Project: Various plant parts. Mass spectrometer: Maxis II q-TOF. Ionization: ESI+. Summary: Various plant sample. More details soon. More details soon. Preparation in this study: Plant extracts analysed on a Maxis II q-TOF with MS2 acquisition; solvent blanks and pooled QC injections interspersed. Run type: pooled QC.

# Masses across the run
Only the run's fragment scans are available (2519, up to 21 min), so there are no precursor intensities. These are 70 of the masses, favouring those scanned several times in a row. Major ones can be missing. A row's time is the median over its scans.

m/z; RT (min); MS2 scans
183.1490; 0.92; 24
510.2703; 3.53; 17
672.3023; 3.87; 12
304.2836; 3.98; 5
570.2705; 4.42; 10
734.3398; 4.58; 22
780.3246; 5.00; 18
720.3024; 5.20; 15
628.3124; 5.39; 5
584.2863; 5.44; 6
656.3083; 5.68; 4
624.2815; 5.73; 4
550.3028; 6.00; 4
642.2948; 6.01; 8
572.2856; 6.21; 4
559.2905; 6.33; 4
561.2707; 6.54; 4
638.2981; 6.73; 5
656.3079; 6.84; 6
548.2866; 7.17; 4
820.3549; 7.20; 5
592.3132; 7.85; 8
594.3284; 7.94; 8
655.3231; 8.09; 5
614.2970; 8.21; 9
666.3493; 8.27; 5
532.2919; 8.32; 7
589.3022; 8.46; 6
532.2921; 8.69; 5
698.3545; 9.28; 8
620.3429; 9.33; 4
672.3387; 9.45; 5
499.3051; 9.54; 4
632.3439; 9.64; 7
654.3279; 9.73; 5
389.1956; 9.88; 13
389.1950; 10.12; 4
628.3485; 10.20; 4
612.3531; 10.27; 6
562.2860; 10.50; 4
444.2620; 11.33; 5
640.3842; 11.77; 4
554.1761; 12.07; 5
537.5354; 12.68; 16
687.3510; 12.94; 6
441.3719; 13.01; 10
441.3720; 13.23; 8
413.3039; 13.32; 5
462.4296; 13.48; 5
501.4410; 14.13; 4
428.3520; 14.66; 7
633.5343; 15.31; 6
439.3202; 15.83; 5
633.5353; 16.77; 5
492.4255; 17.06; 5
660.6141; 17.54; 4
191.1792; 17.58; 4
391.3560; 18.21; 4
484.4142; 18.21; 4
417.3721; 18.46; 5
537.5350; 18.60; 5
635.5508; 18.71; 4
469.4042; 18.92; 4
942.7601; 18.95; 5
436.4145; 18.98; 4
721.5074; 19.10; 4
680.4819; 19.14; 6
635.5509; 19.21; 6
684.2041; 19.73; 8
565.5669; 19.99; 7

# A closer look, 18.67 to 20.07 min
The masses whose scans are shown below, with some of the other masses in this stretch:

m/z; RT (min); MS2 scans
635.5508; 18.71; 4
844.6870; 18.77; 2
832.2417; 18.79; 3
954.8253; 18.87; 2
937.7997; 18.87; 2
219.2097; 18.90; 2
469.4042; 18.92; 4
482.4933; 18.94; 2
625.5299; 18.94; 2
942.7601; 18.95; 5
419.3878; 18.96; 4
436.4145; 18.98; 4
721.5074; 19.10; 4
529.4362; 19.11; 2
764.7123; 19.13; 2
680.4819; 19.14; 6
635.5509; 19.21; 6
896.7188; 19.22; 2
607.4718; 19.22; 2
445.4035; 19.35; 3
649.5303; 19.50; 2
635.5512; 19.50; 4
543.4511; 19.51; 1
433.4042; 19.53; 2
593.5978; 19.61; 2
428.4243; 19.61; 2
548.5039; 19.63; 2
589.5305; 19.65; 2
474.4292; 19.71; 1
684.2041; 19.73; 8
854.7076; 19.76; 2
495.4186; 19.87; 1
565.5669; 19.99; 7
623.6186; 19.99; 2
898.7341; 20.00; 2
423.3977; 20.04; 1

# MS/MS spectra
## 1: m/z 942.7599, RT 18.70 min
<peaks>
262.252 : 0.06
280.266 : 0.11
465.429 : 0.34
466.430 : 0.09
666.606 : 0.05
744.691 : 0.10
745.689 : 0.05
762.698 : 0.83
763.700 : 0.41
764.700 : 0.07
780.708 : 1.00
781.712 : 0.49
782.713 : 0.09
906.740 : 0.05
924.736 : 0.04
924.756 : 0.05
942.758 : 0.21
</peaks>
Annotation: A weak lead: HexCer 48:2;O5, C54H103NO11, [M+H]+. Confidence 0.51.
Peaks: 942.758: precursor | 924.756: C54H102NO10+ (H2O lost) | 906.740: C54H100NO9+ (2 H2O lost) | 780.708: C48H94NO6+ | 762.698: C48H92NO5+ | 744.691: C48H90NO4+ | 666.606: C41H80NO5+ | 465.429: C30H57O3+ | 280.266: C18H34NO+ | 262.252: C18H32N+

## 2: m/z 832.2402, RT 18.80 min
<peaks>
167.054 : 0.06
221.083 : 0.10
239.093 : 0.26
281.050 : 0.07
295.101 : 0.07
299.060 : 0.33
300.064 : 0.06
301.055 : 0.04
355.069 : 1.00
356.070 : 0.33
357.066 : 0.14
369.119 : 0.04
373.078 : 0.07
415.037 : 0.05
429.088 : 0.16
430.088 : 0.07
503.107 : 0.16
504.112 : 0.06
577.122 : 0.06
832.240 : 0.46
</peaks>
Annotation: Reads as siloxane background ion. Confidence 0.95.

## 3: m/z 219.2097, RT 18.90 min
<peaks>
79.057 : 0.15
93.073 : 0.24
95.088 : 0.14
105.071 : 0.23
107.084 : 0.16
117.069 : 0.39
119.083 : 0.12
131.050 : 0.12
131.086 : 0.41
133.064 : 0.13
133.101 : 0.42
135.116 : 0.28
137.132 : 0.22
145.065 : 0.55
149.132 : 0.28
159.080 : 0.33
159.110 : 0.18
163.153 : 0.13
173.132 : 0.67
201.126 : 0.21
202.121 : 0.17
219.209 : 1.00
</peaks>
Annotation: Ion formula probably C16H27+. This scan alone may not settle the call.

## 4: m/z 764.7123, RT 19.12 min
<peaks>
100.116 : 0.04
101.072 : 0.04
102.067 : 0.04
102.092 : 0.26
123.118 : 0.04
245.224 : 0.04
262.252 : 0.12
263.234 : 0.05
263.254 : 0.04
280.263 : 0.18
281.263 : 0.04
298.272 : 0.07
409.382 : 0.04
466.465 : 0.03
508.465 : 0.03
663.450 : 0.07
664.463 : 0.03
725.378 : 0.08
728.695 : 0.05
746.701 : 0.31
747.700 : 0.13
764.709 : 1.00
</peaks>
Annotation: Neutral losses: H2O to 746.701, 2 H2O to 728.695. By mass alone: 123.118 C9H15+, 101.072 C4H9N2O+.

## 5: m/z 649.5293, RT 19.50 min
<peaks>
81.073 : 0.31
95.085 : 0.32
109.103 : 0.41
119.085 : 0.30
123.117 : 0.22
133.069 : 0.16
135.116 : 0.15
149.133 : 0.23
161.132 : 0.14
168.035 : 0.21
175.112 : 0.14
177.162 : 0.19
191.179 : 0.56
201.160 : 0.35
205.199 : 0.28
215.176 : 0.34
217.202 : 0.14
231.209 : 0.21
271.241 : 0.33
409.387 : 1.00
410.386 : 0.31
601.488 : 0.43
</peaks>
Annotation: Ion formula probably C42H69N2O3+. This ion alone may not settle the call. Confidence 0.79.
Peaks: 409.387: C30H49+ | 271.241: C20H31+ | 231.209: C17H27+ | 215.176: C11H23N2O2+ | 201.160: C10H21N2O2+ | 191.179: C14H23+ | 177.162: C13H21+ | 175.112: C12H15O+ | 161.132: C12H17+ | 149.133: C11H17+ | 135.116: C10H15+ | 123.117: C9H15+ | 119.085: C9H11+ | 95.085: C7H11+

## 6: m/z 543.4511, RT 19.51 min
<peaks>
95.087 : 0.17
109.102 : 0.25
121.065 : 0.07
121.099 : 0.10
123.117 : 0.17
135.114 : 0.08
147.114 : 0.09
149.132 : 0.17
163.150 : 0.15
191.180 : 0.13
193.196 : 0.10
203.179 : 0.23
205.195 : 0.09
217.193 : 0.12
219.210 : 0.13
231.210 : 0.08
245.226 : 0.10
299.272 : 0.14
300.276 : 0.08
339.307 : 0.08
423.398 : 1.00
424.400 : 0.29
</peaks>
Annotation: By mass alone: 109.102 C8H13+, 95.087 C7H11+. Tentative formulas, best first: C34H59N2O3+, score 0.29.

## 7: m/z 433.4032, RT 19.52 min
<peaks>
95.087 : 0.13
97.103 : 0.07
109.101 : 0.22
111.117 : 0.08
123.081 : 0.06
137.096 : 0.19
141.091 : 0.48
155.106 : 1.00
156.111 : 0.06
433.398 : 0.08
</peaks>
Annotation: Ion formula probably C29H53O2+. Confidence 0.51.
Peaks: 433.398: precursor | 155.106: C9H15O2+ | 141.091: C8H13O2+ | 137.096: C9H13O+ | 123.081: C8H11O+ | 111.117: C8H15+ | 109.101: C8H13+ | 97.103: C7H13+ | 95.087: C7H11+

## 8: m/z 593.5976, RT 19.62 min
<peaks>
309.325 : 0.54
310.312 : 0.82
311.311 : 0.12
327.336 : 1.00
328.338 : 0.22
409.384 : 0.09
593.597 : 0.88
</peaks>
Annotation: Likely CCCCCCCCCCCCCCCCCC(=O)NCCNC(=O)CCCCCCCCCCCCCCCCC or a close isomer (C38H76N2O2, [M+H]+). Confidence 0.73. Class: Fatty Acyls.
Peaks: 593.597: precursor | 327.336: C20H43N2O+ | 310.312: C20H40NO+ | 309.325: C20H41N2+

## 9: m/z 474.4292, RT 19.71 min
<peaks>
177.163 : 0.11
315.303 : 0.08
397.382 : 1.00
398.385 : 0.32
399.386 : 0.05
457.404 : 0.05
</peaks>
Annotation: Tentative formulas, best first: C31H56NO2+, score 0.90. The first would be C31H55NO2 as [M+H]+. If C31H56NO2+: fragment formulas: 457.404 C31H53O2+, 397.382 C29H49+, 315.303 C23H39+, 177.163 C13H21+.

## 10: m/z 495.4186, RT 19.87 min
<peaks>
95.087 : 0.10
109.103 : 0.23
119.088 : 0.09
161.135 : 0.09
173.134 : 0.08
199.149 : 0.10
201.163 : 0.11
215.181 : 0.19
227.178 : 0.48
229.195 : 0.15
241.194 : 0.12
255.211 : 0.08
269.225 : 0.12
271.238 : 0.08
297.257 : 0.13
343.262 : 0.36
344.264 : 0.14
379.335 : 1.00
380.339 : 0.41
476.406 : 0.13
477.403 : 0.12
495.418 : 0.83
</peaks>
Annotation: Tentative formulas, best first: C34H55O2+, score 0.73; C29H55N2O4+, score 0.12. If C34H55O2+: assigned product ions: 477.403 C34H53O+, 379.335 C28H43+, 343.262 C23H35O2+, 297.257 C22H33+, 271.238 C20H31+, 269.225 C20H29+, 255.211 C19H27+, 241.194 C18H25+, 229.195 C17H25+, 227.178 C17H23+, 215.181 C16H23+, 201.163 C15H21+, 199.149 C15H19+, 173.134 C13H17+, 109.103 C8H13+, 95.087 C7H11+.

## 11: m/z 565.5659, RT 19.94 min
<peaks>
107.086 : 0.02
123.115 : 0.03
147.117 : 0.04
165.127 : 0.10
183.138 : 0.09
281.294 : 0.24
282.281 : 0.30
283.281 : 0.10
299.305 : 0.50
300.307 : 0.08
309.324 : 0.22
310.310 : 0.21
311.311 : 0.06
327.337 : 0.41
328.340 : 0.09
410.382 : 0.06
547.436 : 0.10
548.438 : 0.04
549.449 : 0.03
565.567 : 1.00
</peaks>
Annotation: [M+H]+ of C36H72N2O2; a weak lead is N-[2-(hexadecanoylamino)ethyl]octadecanamide, CCCCCCCCCCCCCCCCCC(=O)NCCNC(=O)CCCCCCCCCCCCCCC or something close to it. Confidence 0.69.
Peaks: 565.567: precursor | 327.337: C20H43N2O+ | 310.310: C20H40NO+ | 309.324: C20H41N2+ | 299.305: C18H39N2O+ | 282.281: C18H36NO+ | 281.294: C18H37N2+ | 183.138: C11H19O2+ | 165.127: C11H17O+ | 147.117: C11H15+ | 123.115: C9H15+ | 107.086: C8H11+

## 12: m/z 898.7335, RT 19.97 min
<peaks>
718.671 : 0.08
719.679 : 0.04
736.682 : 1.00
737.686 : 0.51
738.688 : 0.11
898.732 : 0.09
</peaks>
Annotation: A weak lead: HexCer 46:2;O4, C52H99NO10, [M+H]+. Confidence 0.50.
Peaks: 898.732: precursor | 736.682: C46H90NO5+ | 718.671: C46H88NO4+

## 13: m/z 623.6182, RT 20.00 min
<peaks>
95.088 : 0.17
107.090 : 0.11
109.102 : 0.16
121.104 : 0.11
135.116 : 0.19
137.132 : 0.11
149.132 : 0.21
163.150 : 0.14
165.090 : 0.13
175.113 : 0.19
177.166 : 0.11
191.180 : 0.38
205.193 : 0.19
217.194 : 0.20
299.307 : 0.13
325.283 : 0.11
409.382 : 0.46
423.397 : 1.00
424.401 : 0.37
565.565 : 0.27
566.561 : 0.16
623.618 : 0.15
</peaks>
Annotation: By mass alone: 163.150 C12H19+, 109.102 C8H13+. Tentative formulas, best first: C44H79O+, score 0.15.

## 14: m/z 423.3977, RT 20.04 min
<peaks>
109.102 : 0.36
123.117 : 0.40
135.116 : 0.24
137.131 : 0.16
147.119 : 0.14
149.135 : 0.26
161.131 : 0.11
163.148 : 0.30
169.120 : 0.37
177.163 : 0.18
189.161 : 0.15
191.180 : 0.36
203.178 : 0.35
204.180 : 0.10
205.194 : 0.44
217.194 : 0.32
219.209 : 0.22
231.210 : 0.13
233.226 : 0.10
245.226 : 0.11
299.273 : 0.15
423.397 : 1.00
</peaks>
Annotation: Ion formula probably C31H51+. Confidence 0.80.
Peaks: 423.397: precursor | 299.273: C22H35+ | 245.226: C18H29+ | 233.226: C17H29+ | 231.210: C17H27+ | 219.209: C16H27+ | 217.194: C16H25+ | 205.194: C15H25+ | 203.178: C15H23+ | 191.180: C14H23+ | 189.161: C14H21+ | 177.163: C13H21+ | 163.148: C12H19+ | 161.131: C12H17+ | 137.131: C10H17+ | 135.116: C10H15+ | 123.117: C9H15+ | 109.102: C8H13+

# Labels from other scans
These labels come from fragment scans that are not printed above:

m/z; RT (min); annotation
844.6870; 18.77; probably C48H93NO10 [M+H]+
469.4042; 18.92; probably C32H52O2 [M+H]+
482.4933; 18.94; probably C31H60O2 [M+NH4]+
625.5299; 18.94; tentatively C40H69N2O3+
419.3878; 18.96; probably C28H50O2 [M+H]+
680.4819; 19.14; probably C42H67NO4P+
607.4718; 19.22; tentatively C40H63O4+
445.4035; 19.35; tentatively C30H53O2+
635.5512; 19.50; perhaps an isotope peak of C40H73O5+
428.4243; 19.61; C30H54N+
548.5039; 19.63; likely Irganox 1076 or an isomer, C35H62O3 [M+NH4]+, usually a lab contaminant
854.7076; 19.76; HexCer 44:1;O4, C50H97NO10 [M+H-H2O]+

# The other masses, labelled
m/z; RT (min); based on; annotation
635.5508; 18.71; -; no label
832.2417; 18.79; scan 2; probably a siloxane background ion
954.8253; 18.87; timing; probably [2M+NH4]+ of the molecule that gives 469.4042 (C32H52O2)
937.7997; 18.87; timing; probably [2M+H]+ of the molecule that gives 469.4042 (C32H52O2)
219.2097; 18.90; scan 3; tentatively C16H27+
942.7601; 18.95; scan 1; tentatively HexCer 48:2;O5, C54H103NO11 [M+H]+
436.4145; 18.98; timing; probably [M+NH4]+ of the molecule that gives 419.3878 (C28H50O2)
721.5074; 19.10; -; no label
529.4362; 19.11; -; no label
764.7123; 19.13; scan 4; no label
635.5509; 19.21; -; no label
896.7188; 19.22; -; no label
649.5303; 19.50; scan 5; tentatively C42H69N2O3+
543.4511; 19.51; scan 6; no label
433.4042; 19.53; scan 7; tentatively C29H53O2+
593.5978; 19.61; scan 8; likely CCCCCCCCCCCCCCCCCC(=O)NCCNC(=O)CCCCCCCCCCCCCCCCC or an isomer, C38H76N2O2 [M+H]+, usually a lab contaminant
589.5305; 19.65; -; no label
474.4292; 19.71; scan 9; no label
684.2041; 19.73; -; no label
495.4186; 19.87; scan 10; no label
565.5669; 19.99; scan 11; tentatively N-[2-(hexadecanoylamino)ethyl]octadecanamide or an isomer, C36H72N2O2 [M+H]+, usually a lab contaminant
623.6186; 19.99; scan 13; no label
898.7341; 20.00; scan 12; tentatively HexCer 46:2;O4, C52H99NO10 [M+H]+
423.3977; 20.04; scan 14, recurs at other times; tentatively C31H51+ (perhaps background, or a peak's tail)

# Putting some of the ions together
- At 18.92 min, 3 masses probably come from one molecule, C32H52O2: 469.4042 [M+H]+, 937.7997 [2M+H]+ and 954.8253 [2M+NH4]+.
- At 18.96 min, 2 masses probably come from one molecule, C28H50O2: 419.3878 [M+H]+ and 436.4145 [M+NH4]+.